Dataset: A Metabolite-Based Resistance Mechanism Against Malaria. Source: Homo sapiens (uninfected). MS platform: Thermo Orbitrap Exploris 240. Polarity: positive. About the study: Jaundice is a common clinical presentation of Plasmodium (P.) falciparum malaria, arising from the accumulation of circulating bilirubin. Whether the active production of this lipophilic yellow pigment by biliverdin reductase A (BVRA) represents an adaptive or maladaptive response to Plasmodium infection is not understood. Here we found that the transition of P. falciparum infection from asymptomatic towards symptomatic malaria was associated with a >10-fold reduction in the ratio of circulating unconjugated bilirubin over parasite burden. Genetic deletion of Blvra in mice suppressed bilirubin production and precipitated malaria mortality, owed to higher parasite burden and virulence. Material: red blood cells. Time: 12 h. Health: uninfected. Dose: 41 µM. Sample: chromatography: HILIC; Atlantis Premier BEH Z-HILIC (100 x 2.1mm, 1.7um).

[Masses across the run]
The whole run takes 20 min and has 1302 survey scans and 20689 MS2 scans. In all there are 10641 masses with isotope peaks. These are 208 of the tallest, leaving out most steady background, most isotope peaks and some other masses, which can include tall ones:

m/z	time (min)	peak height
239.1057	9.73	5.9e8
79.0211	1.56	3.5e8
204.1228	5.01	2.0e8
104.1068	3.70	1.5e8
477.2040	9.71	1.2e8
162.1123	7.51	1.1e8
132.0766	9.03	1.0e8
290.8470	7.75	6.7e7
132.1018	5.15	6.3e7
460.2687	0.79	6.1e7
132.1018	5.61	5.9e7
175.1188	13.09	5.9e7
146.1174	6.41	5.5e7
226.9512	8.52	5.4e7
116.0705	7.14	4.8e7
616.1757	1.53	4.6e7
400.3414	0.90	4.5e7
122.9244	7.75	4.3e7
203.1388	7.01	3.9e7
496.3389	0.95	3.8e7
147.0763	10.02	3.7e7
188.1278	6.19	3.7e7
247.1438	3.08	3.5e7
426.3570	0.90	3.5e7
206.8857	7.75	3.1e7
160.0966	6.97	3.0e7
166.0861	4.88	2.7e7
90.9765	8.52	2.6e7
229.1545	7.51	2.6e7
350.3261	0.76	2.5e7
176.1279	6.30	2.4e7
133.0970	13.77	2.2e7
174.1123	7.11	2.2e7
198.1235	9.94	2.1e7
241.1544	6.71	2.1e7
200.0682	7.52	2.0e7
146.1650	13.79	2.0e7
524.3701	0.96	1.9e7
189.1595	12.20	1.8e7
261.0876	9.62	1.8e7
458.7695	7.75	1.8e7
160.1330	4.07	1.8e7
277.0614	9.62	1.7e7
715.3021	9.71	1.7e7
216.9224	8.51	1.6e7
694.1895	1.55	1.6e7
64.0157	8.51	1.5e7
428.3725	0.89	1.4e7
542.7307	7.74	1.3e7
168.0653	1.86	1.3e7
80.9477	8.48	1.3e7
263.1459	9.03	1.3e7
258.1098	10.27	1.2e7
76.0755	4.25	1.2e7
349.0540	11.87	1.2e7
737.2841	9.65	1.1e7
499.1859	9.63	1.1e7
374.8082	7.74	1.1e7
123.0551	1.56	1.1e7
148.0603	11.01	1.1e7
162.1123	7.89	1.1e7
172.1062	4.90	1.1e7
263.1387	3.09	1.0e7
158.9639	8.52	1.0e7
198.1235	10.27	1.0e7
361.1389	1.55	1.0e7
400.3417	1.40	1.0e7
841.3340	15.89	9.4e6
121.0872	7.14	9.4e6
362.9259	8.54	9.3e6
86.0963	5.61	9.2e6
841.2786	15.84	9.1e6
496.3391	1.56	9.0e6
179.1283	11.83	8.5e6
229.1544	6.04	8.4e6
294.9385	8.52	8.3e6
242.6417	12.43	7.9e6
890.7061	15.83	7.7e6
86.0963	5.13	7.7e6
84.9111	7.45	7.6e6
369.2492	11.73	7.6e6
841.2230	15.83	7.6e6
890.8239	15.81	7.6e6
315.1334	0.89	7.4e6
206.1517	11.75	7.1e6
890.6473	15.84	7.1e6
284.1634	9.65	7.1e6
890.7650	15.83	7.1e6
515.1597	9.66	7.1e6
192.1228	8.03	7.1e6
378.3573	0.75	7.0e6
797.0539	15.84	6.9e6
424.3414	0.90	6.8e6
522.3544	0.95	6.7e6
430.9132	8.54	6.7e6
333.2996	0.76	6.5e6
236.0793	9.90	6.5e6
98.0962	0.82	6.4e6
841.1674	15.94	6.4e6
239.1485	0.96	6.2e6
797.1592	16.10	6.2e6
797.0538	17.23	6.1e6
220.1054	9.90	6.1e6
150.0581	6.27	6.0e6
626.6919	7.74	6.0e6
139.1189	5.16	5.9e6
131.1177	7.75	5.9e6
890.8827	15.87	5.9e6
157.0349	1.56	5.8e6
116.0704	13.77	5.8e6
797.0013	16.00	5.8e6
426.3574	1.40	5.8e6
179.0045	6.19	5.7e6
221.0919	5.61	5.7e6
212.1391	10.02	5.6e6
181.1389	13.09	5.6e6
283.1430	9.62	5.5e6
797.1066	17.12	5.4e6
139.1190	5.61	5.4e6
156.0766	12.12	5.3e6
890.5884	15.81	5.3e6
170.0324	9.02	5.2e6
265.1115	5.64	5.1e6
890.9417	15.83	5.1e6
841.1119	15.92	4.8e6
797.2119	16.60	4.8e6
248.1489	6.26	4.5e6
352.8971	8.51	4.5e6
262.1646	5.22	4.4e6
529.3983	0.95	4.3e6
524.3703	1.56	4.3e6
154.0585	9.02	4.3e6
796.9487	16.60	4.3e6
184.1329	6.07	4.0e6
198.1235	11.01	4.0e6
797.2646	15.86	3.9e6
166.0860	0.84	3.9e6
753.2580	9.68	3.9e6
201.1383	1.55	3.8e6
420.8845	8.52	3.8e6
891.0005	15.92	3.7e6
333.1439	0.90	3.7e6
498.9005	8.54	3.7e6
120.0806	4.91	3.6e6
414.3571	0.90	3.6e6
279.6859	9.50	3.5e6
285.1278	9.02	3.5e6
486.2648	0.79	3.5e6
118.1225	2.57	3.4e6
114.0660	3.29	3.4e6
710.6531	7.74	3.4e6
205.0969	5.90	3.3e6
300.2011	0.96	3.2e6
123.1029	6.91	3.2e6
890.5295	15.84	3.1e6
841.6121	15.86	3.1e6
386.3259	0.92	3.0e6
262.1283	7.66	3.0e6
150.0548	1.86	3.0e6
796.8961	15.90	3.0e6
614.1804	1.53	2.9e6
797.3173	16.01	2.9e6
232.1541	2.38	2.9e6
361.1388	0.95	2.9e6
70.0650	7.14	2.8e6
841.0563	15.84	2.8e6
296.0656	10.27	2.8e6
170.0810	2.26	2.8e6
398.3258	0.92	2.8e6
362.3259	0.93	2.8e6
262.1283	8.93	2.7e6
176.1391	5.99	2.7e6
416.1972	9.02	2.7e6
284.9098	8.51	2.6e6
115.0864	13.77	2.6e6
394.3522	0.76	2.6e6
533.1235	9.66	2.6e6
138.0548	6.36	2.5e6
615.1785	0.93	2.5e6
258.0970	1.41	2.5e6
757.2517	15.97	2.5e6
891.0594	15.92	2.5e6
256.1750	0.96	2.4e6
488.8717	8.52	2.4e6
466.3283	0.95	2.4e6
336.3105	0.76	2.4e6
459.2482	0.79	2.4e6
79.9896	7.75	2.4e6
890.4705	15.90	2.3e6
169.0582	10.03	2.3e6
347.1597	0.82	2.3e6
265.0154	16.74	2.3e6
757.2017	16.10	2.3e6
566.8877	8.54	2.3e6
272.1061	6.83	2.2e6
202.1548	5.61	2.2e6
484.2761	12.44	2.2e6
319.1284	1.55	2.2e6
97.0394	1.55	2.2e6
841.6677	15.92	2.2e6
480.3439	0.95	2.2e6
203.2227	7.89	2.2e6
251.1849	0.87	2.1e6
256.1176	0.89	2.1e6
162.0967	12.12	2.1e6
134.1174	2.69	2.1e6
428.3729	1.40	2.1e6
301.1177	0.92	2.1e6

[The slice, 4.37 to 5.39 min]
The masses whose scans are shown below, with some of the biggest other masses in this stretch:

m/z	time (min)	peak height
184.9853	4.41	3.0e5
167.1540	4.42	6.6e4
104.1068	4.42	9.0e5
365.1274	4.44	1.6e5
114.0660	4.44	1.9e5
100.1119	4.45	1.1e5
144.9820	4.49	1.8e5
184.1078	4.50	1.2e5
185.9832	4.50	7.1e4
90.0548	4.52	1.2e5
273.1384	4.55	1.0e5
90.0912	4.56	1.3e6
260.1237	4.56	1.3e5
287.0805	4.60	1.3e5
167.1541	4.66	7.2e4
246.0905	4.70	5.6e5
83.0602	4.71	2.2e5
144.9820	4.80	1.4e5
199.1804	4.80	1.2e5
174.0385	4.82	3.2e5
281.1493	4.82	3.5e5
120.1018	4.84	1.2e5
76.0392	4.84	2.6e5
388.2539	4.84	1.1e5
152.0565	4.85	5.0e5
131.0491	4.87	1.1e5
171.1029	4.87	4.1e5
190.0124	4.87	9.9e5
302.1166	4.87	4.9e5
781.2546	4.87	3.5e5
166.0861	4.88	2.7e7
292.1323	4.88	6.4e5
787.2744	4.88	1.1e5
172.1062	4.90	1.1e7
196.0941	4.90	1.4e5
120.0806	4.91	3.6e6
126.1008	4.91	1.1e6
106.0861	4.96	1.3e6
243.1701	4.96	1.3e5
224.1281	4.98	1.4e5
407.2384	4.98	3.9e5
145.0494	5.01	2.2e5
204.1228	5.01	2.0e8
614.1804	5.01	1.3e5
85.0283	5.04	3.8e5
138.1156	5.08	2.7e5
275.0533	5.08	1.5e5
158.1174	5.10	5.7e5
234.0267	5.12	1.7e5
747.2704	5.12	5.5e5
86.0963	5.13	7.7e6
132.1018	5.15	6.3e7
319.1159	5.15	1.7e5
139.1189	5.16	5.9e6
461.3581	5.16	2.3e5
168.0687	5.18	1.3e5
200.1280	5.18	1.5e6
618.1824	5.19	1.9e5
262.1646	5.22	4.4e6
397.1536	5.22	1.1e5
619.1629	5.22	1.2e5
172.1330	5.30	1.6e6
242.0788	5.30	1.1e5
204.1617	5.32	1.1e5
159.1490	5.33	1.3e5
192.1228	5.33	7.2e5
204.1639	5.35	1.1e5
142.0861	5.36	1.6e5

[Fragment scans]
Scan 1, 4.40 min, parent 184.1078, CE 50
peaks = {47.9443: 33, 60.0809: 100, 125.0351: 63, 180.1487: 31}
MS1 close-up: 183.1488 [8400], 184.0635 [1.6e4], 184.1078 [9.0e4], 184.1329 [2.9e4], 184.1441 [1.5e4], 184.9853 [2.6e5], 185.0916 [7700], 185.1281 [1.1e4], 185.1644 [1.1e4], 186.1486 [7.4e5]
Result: Ion C8H14N3O2+, likely [M+H]+ of C8H13N3O2; structure open. Estimated probability 0.80.
Peaks:
125.0351 = C5H5N2O2+ (C3H9N lost)
60.0809 = C3H10N+

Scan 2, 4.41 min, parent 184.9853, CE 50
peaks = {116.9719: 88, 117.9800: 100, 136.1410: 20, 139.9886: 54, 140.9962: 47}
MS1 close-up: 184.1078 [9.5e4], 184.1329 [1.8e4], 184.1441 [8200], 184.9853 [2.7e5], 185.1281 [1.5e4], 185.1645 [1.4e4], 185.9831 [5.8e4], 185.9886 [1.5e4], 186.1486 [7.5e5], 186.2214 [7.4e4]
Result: Reads as inorganic or metal-containing ion. This scan alone may not settle the call. Estimated probability 0.78.

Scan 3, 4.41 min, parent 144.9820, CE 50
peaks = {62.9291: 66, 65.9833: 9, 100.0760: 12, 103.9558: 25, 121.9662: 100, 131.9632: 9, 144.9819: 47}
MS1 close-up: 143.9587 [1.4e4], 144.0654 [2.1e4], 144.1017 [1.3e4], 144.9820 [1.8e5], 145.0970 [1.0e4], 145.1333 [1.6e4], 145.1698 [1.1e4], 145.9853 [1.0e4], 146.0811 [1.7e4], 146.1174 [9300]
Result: Reads as inorganic or metal-containing ion. This scan alone may not settle the call. Estimated probability 0.78.

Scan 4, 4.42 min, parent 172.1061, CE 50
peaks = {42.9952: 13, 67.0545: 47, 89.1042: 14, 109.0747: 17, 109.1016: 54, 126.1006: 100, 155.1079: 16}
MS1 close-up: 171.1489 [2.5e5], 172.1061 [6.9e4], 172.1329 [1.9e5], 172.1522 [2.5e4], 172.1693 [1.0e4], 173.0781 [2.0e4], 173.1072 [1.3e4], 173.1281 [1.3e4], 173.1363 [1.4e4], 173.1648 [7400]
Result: Precursor loses CH2O2 to 126.1006. The spectrum may be mixed.

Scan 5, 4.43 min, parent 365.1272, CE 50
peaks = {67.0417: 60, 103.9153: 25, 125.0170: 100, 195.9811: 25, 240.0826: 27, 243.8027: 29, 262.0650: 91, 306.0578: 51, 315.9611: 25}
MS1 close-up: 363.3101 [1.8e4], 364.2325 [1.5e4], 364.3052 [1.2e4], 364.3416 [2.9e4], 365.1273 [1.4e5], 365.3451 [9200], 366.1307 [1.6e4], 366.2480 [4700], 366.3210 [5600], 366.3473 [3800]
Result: Ion C16H21N4O4S+, likely [M+H]+ of C16H20N4O4S; structure open. Estimated probability 0.85.
Peaks:
262.0650 = C12H12N3O2S+
125.0170 = C5H5N2S+
Structure candidates for C16H20N4O4S [M+H]+, most likely first:
Hydroxytorasemide, CC(C)NC(=O)NS(=O)(=O)c1cnccc1Nc1cccc(CO)c1 0.27
4'-hydroxy torasemide, Cc1cc(Nc2ccncc2S(=O)(=O)NC(=O)NC(C)C)ccc1O 0.18
none of these 0.55

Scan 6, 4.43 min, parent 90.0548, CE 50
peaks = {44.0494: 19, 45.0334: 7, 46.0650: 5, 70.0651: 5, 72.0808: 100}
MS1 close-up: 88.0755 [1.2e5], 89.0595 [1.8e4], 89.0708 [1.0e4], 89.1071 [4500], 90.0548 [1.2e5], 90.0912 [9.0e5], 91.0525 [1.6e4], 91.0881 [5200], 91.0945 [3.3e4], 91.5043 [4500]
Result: Ion C3H8NO2+, likely [M+H]+ of C3H7NO2; structure open. The spectrum may be mixed.

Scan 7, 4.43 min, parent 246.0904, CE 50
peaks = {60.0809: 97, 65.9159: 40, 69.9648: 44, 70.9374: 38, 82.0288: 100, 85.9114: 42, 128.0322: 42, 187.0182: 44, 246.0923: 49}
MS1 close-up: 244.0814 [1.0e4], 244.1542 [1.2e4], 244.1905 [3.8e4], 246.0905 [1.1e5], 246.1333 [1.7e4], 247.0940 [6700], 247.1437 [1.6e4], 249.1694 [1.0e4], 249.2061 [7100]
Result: The ion is C9H16N3O3S+. This scan alone may not settle the call.

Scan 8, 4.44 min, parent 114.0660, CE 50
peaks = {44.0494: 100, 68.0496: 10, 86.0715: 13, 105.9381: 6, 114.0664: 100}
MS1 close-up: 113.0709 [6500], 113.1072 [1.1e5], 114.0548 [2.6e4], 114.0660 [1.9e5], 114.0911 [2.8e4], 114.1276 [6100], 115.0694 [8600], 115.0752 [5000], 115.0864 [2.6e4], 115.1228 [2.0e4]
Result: [M+H]+ of C4H7N3O, probably Creatinine, CN1CC(=O)NC1=N. Estimated probability 0.85.
Peaks:
114.0664 = C4H8N3O+ precursor
86.0715 = C3H8N3+ (CO lost)
44.0494 = C2H6N+ (C2H2N2O lost)
Structure candidates for C4H7N3O [M+H]+, most likely first:
Creatinine, CN1CC(=O)NC1=N 0.85
none of these 0.15

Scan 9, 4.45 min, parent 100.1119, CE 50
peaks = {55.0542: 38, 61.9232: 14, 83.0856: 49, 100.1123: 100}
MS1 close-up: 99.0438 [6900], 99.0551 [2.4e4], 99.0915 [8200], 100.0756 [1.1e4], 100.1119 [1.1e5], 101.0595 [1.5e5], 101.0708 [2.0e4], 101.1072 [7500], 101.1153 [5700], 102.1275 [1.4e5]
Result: The ion is C6H14N+. Estimated probability 1.00.
Peaks:
100.1123 = C6H14N+ precursor
83.0856 = C6H11+ (NH3 lost)
55.0542 = C4H7+ (C2H7N lost)

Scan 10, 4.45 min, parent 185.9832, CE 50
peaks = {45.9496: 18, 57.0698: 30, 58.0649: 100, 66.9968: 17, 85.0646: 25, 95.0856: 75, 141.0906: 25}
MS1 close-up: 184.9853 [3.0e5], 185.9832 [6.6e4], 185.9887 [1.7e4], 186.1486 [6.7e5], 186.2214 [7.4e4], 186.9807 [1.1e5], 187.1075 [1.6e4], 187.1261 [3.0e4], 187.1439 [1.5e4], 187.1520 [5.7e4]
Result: Reads as inorganic or metal-containing ion. This scan alone may not settle the call. Estimated probability 0.78. The spectrum may be mixed.

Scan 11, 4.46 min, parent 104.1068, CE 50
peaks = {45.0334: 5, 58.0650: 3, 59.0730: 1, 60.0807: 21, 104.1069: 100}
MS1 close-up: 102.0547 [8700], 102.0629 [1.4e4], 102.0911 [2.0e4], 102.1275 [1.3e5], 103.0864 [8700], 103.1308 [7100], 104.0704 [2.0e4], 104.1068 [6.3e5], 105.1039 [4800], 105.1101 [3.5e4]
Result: Best structure, with high confidence: Choline, C[N+](C)(C)CCO (C5H14NO, [M]+). Estimated probability 0.95. Class: Organonitrogen compounds.
Peaks:
104.1069 = C5H14NO+ precursor
60.0807 = C3H10N+ protonated trimethylamine
58.0650 = C3H8N+ dimethyliminium
45.0334 = C2H5O+ (C3H9N lost)
Structure candidates for C5H14NO [M]+, most likely first:
Choline, C[N+](C)(C)CCO 0.95
none of these 0.05

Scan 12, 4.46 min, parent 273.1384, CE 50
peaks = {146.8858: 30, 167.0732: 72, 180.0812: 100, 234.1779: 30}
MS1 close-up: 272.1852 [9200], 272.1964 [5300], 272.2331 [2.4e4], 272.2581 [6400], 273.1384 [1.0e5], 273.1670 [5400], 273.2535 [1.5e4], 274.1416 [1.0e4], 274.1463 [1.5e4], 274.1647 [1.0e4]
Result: The ion is C19H17N2+. This scan alone may not settle the call. Estimated probability 0.97.
Peaks:
180.0812 = C13H10N+ (C6H7N lost)
167.0732 = C12H9N+•
Structure candidates for C19H16N2 [M+H]+, most likely first:
9-(2-pyridin-2-ylethyl)carbazole, c1ccc(CCn2c3ccccc3c3ccccc32)nc1 0.07
9-(2-pyridin-4-ylethyl)carbazole, c1ccc2c(c1)c1ccccc1n2CCc1ccncc1 0.05
none of these 0.88

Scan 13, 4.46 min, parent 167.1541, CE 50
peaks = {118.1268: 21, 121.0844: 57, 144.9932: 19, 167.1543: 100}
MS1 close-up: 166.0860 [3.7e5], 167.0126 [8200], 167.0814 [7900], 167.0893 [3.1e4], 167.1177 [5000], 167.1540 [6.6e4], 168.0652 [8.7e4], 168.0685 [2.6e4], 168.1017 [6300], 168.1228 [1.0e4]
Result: Tentative composition C10H19N2+.

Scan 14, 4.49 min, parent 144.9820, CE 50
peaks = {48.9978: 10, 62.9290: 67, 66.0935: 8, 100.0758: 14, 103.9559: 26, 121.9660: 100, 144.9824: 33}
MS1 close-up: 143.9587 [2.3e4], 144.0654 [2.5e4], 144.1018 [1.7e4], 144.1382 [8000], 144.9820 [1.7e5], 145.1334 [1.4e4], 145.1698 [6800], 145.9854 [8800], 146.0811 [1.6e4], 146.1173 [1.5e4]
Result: Reads as inorganic or metal-containing ion. This scan alone may not settle the call. Estimated probability 0.78.

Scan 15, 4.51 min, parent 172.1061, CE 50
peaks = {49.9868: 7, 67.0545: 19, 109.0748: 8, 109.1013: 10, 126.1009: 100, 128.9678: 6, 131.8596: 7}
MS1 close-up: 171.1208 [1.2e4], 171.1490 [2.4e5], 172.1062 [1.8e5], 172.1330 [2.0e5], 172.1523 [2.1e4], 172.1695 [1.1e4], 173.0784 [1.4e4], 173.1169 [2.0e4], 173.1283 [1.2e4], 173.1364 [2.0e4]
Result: Precursor loses CH2O2 to 126.1009. The spectrum may be mixed.

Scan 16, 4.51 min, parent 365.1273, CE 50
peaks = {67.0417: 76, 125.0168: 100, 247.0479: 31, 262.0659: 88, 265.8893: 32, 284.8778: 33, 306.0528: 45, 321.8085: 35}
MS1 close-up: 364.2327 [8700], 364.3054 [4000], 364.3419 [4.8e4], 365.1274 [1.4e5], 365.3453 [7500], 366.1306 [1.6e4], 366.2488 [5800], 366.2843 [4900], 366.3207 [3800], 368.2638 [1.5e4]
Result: Ion C16H21N4O4S+, likely [M+H]+ of C16H20N4O4S; structure open. Estimated probability 0.85.
Peaks:
262.0659 = C14H14O3S+•
125.0168 = C5H5N2S+
Structure candidates for C16H20N4O4S [M+H]+, most likely first:
Hydroxytorasemide, CC(C)NC(=O)NS(=O)(=O)c1cnccc1Nc1cccc(CO)c1 0.27
4'-hydroxy torasemide, Cc1cc(Nc2ccncc2S(=O)(=O)NC(=O)NC(C)C)ccc1O 0.18
none of these 0.55

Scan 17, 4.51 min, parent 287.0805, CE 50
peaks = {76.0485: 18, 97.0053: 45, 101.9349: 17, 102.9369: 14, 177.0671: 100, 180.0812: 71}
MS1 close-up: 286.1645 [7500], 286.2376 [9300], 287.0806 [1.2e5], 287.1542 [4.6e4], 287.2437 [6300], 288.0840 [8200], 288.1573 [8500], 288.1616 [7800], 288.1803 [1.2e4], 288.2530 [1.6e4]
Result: Tentatively CCC1(COP(C)(=O)OC)COP(C)(=O)OC1 (C9H20O6P2, [M+H]+). This scan alone may not settle the call. Estimated probability 0.56.
Peaks:
177.0671 = C7H14O3P+
97.0053 = CH6O3P+
Structure candidates for C9H20O6P2 [M+H]+, most likely first:
CCC1(COP(C)(=O)OC)COP(C)(=O)OC1 0.56
none of these 0.44

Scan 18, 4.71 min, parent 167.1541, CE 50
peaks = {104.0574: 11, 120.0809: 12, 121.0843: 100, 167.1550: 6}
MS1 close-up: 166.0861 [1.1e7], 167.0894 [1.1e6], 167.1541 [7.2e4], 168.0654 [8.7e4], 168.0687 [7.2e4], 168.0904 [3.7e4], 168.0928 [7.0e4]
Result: Tentative composition C10H19N2+. Much of the strong signal is not assigned to this ion. The spectrum may be mixed.

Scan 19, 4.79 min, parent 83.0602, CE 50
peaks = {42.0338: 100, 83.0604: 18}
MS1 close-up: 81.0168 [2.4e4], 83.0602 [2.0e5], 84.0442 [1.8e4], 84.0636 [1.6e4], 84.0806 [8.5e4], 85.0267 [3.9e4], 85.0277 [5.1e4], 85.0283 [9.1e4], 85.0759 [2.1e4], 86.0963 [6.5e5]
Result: The ion is C4H7N2+. This scan alone may not settle the call. Estimated probability 0.98.
Peaks:
83.0604 = C4H7N2+ precursor
42.0338 = C2H4N+ (C2H3N lost)

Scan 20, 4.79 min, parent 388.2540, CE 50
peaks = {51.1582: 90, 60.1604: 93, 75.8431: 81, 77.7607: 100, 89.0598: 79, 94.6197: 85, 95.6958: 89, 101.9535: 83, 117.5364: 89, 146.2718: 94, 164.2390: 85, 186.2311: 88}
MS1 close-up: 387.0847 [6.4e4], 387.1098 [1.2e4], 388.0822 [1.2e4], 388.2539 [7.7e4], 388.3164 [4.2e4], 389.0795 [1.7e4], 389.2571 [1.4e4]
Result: Tentative composition C16H38NO9+. This scan alone may not settle the call. Much of the strong signal is not assigned to this ion.

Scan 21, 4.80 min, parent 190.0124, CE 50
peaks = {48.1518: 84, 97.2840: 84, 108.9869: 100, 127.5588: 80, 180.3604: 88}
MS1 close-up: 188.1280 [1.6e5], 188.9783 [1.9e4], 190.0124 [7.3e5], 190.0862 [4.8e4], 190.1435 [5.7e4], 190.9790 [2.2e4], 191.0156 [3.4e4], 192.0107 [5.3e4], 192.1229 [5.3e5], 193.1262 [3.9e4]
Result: The ion is C5H5KN5O+. Another ion of the same compound would help confirm this. Much of the strong signal is not assigned to this ion.

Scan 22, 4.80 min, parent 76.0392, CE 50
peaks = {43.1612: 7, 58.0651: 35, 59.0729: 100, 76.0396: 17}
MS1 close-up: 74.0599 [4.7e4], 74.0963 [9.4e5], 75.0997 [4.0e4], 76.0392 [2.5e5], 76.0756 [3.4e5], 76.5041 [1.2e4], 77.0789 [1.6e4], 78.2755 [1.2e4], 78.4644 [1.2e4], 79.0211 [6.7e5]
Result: The ion is C2H6NO2+. The spectrum may be mixed.

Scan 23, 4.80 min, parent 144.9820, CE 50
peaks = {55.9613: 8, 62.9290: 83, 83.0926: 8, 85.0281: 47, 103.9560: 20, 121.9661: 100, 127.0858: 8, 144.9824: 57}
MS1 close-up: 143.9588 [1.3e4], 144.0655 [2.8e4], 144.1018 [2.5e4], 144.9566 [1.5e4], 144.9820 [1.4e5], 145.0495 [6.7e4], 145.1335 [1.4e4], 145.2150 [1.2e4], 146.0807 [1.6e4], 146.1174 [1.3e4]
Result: Reads as inorganic or metal-containing ion. This scan alone may not settle the call. Estimated probability 0.78.

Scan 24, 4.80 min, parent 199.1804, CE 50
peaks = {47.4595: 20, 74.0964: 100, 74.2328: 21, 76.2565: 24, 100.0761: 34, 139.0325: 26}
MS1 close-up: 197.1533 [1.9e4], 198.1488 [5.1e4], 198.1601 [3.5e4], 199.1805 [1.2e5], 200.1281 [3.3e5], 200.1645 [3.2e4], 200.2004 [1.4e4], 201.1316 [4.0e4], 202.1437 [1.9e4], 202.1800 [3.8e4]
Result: Ion C11H23N2O+, likely [M+H]+ of C11H22N2O; structure open. Estimated probability 0.90. Class: Organic carbonic acids and derivatives.
Peaks:
100.0761 = C5H10NO+ (C6H13N lost)
74.0964 = C4H12N+
Structure candidates for C11H22N2O [M+H]+, most likely first:
3-cyclohexyl-1,1-diethylurea, CCN(CC)C(=O)NC1CCCCC1 0.37
none of these 0.63

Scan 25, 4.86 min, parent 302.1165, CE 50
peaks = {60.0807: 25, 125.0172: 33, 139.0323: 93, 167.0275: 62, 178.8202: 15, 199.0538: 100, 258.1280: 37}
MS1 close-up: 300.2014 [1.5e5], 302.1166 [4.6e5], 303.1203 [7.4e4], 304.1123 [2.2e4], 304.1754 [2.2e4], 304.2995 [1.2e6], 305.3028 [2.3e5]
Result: Ion C12H20N3O4S+, likely [M+H]+ of C12H19N3O4S; structure open. Estimated probability 0.75. Class: Carboxylic acids and derivatives.
Peaks:
199.0538 = C8H11N2O2S+
167.0275 = C7H7N2OS+
139.0323 = C6H7N2S+
125.0172 = C5H5N2S+
60.0807 = C3H10N+
Structure candidates for C12H19N3O4S [M+H]+, most likely first:
COC(=O)CSc1ncc(CC(C(=O)[O-])[N+](C)(C)C)[nH]1 (in silico) 0.20
none of these 0.80

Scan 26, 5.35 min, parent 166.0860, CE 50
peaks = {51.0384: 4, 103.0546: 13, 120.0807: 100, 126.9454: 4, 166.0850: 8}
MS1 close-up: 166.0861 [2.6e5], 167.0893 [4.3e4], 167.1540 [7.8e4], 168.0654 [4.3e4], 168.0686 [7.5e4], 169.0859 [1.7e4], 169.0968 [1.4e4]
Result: Ion C9H12NO2+, likely [M+H]+ of C9H11NO2; structure open. Estimated probability 0.93.
Peaks:
166.0850 = C9H12NO2+ precursor
120.0807 = C8H10N+ (CH2O2 lost)
103.0546 = C8H7+ (CH5NO2 lost)
Structure candidates for C9H11NO2 [M+H]+, most likely first:
Phenylalanine, NC(Cc1ccccc1)C(=O)O 0.37
Atrolactamide, CC(O)(C(N)=O)c1ccccc1 0.03
none of these 0.60

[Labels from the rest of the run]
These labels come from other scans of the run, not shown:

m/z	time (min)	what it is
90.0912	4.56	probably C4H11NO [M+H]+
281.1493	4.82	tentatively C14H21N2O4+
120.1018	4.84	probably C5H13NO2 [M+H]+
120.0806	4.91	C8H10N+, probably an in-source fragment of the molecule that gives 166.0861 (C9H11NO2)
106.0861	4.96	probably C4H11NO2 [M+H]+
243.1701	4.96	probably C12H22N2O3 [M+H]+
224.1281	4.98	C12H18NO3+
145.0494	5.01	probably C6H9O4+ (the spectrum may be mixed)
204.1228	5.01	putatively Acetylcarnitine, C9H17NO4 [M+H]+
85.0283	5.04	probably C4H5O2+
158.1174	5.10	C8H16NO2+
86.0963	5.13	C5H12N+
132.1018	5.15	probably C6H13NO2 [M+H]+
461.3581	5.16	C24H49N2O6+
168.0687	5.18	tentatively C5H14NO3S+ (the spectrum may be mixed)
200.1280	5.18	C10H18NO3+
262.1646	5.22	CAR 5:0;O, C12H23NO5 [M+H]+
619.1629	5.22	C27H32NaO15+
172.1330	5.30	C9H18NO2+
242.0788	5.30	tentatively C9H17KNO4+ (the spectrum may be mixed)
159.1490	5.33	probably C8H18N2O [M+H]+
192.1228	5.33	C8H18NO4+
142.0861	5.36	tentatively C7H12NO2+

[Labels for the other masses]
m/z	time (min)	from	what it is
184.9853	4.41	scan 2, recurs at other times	probably an inorganic or metal-containing ion (perhaps background, or a peak's tail)
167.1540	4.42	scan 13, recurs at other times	tentatively C10H19N2+ (perhaps background, or a peak's tail)
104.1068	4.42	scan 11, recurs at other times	Choline, C5H14NO [M]+ (perhaps background, or a peak's tail)
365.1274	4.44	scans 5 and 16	probably C16H20N4O4S [M+H]+
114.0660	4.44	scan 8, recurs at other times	likely Creatinine, C4H7N3O [M+H]+ (perhaps background, or a peak's tail)
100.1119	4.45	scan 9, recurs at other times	C6H14N+ (perhaps background, or a peak's tail)
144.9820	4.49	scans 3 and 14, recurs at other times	probably an inorganic or metal-containing ion (perhaps background, or a peak's tail)
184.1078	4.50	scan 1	probably C8H13N3O2 [M+H]+
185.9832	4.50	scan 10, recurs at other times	probably an inorganic or metal-containing ion (perhaps background, or a peak's tail)
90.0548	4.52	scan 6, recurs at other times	probably C3H7NO2 [M+H]+ (the spectrum may be mixed) (perhaps background, or a peak's tail)
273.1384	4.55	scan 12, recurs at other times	probably C19H17N2+ (perhaps background, or a peak's tail)
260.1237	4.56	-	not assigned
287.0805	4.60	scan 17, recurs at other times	tentatively CCC1(COP(C)(=O)OC)COP(C)(=O)OC1, C9H20O6P2 [M+H]+, usually a lab contaminant (perhaps background, or a peak's tail)
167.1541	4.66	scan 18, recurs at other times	tentatively C10H19N2+ (the spectrum may be mixed) (perhaps background, or a peak's tail)
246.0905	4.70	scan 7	probably C9H16N3O3S+
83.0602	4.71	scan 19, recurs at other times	probably C4H7N2+ (perhaps background, or a peak's tail)
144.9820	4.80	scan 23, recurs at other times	probably an inorganic or metal-containing ion (perhaps background, or a peak's tail)
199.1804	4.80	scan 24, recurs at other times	probably C11H22N2O [M+H]+ (perhaps background, or a peak's tail)
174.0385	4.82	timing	probably [M+Na]+ of the molecule that gives 190.0124 (C5H5N5O)
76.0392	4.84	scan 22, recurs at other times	probably C2H6NO2+ (the spectrum may be mixed) (perhaps background, or a peak's tail)
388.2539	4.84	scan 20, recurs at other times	tentatively C16H38NO9+ (the spectrum may be mixed) (perhaps background, or a peak's tail)
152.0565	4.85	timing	probably [M+H]+ of the molecule that gives 190.0124 (C5H5N5O)
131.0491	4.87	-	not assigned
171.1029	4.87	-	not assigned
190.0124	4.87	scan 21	probably C5H5KN5O+ (the spectrum may be mixed), which with 152.0565 and 174.0385 fits [M+K]+ of C5H5N5O
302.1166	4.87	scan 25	probably C12H19N3O4S [M+H]+
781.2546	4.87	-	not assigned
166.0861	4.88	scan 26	probably C9H11NO2 [M+H]+
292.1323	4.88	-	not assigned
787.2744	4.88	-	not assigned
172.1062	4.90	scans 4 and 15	not assigned
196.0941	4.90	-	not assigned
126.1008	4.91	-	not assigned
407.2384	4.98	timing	probably [2M+H]+ of the molecule that gives 204.1228 (putatively Acetylcarnitine)
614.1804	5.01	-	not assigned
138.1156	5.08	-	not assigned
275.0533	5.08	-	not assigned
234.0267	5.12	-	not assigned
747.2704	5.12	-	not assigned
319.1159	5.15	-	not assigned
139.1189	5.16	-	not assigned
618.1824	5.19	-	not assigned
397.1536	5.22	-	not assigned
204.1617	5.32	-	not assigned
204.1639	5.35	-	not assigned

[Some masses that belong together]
- At 4.87 min, 3 masses probably come from one molecule, C5H5N5O: 190.0124 [M+K]+, 152.0565 [M+H]+ and 174.0385 [M+Na]+.
- At 4.88 min, 2 masses probably come from one molecule, C9H11NO2: 166.0861 [M+H]+ and 120.0806 fragment.
- At 5.01 min, 2 masses probably come from one molecule, putatively Acetylcarnitine (C9H17NO4): 204.1228 [M+H]+ and 407.2384 [2M+H]+.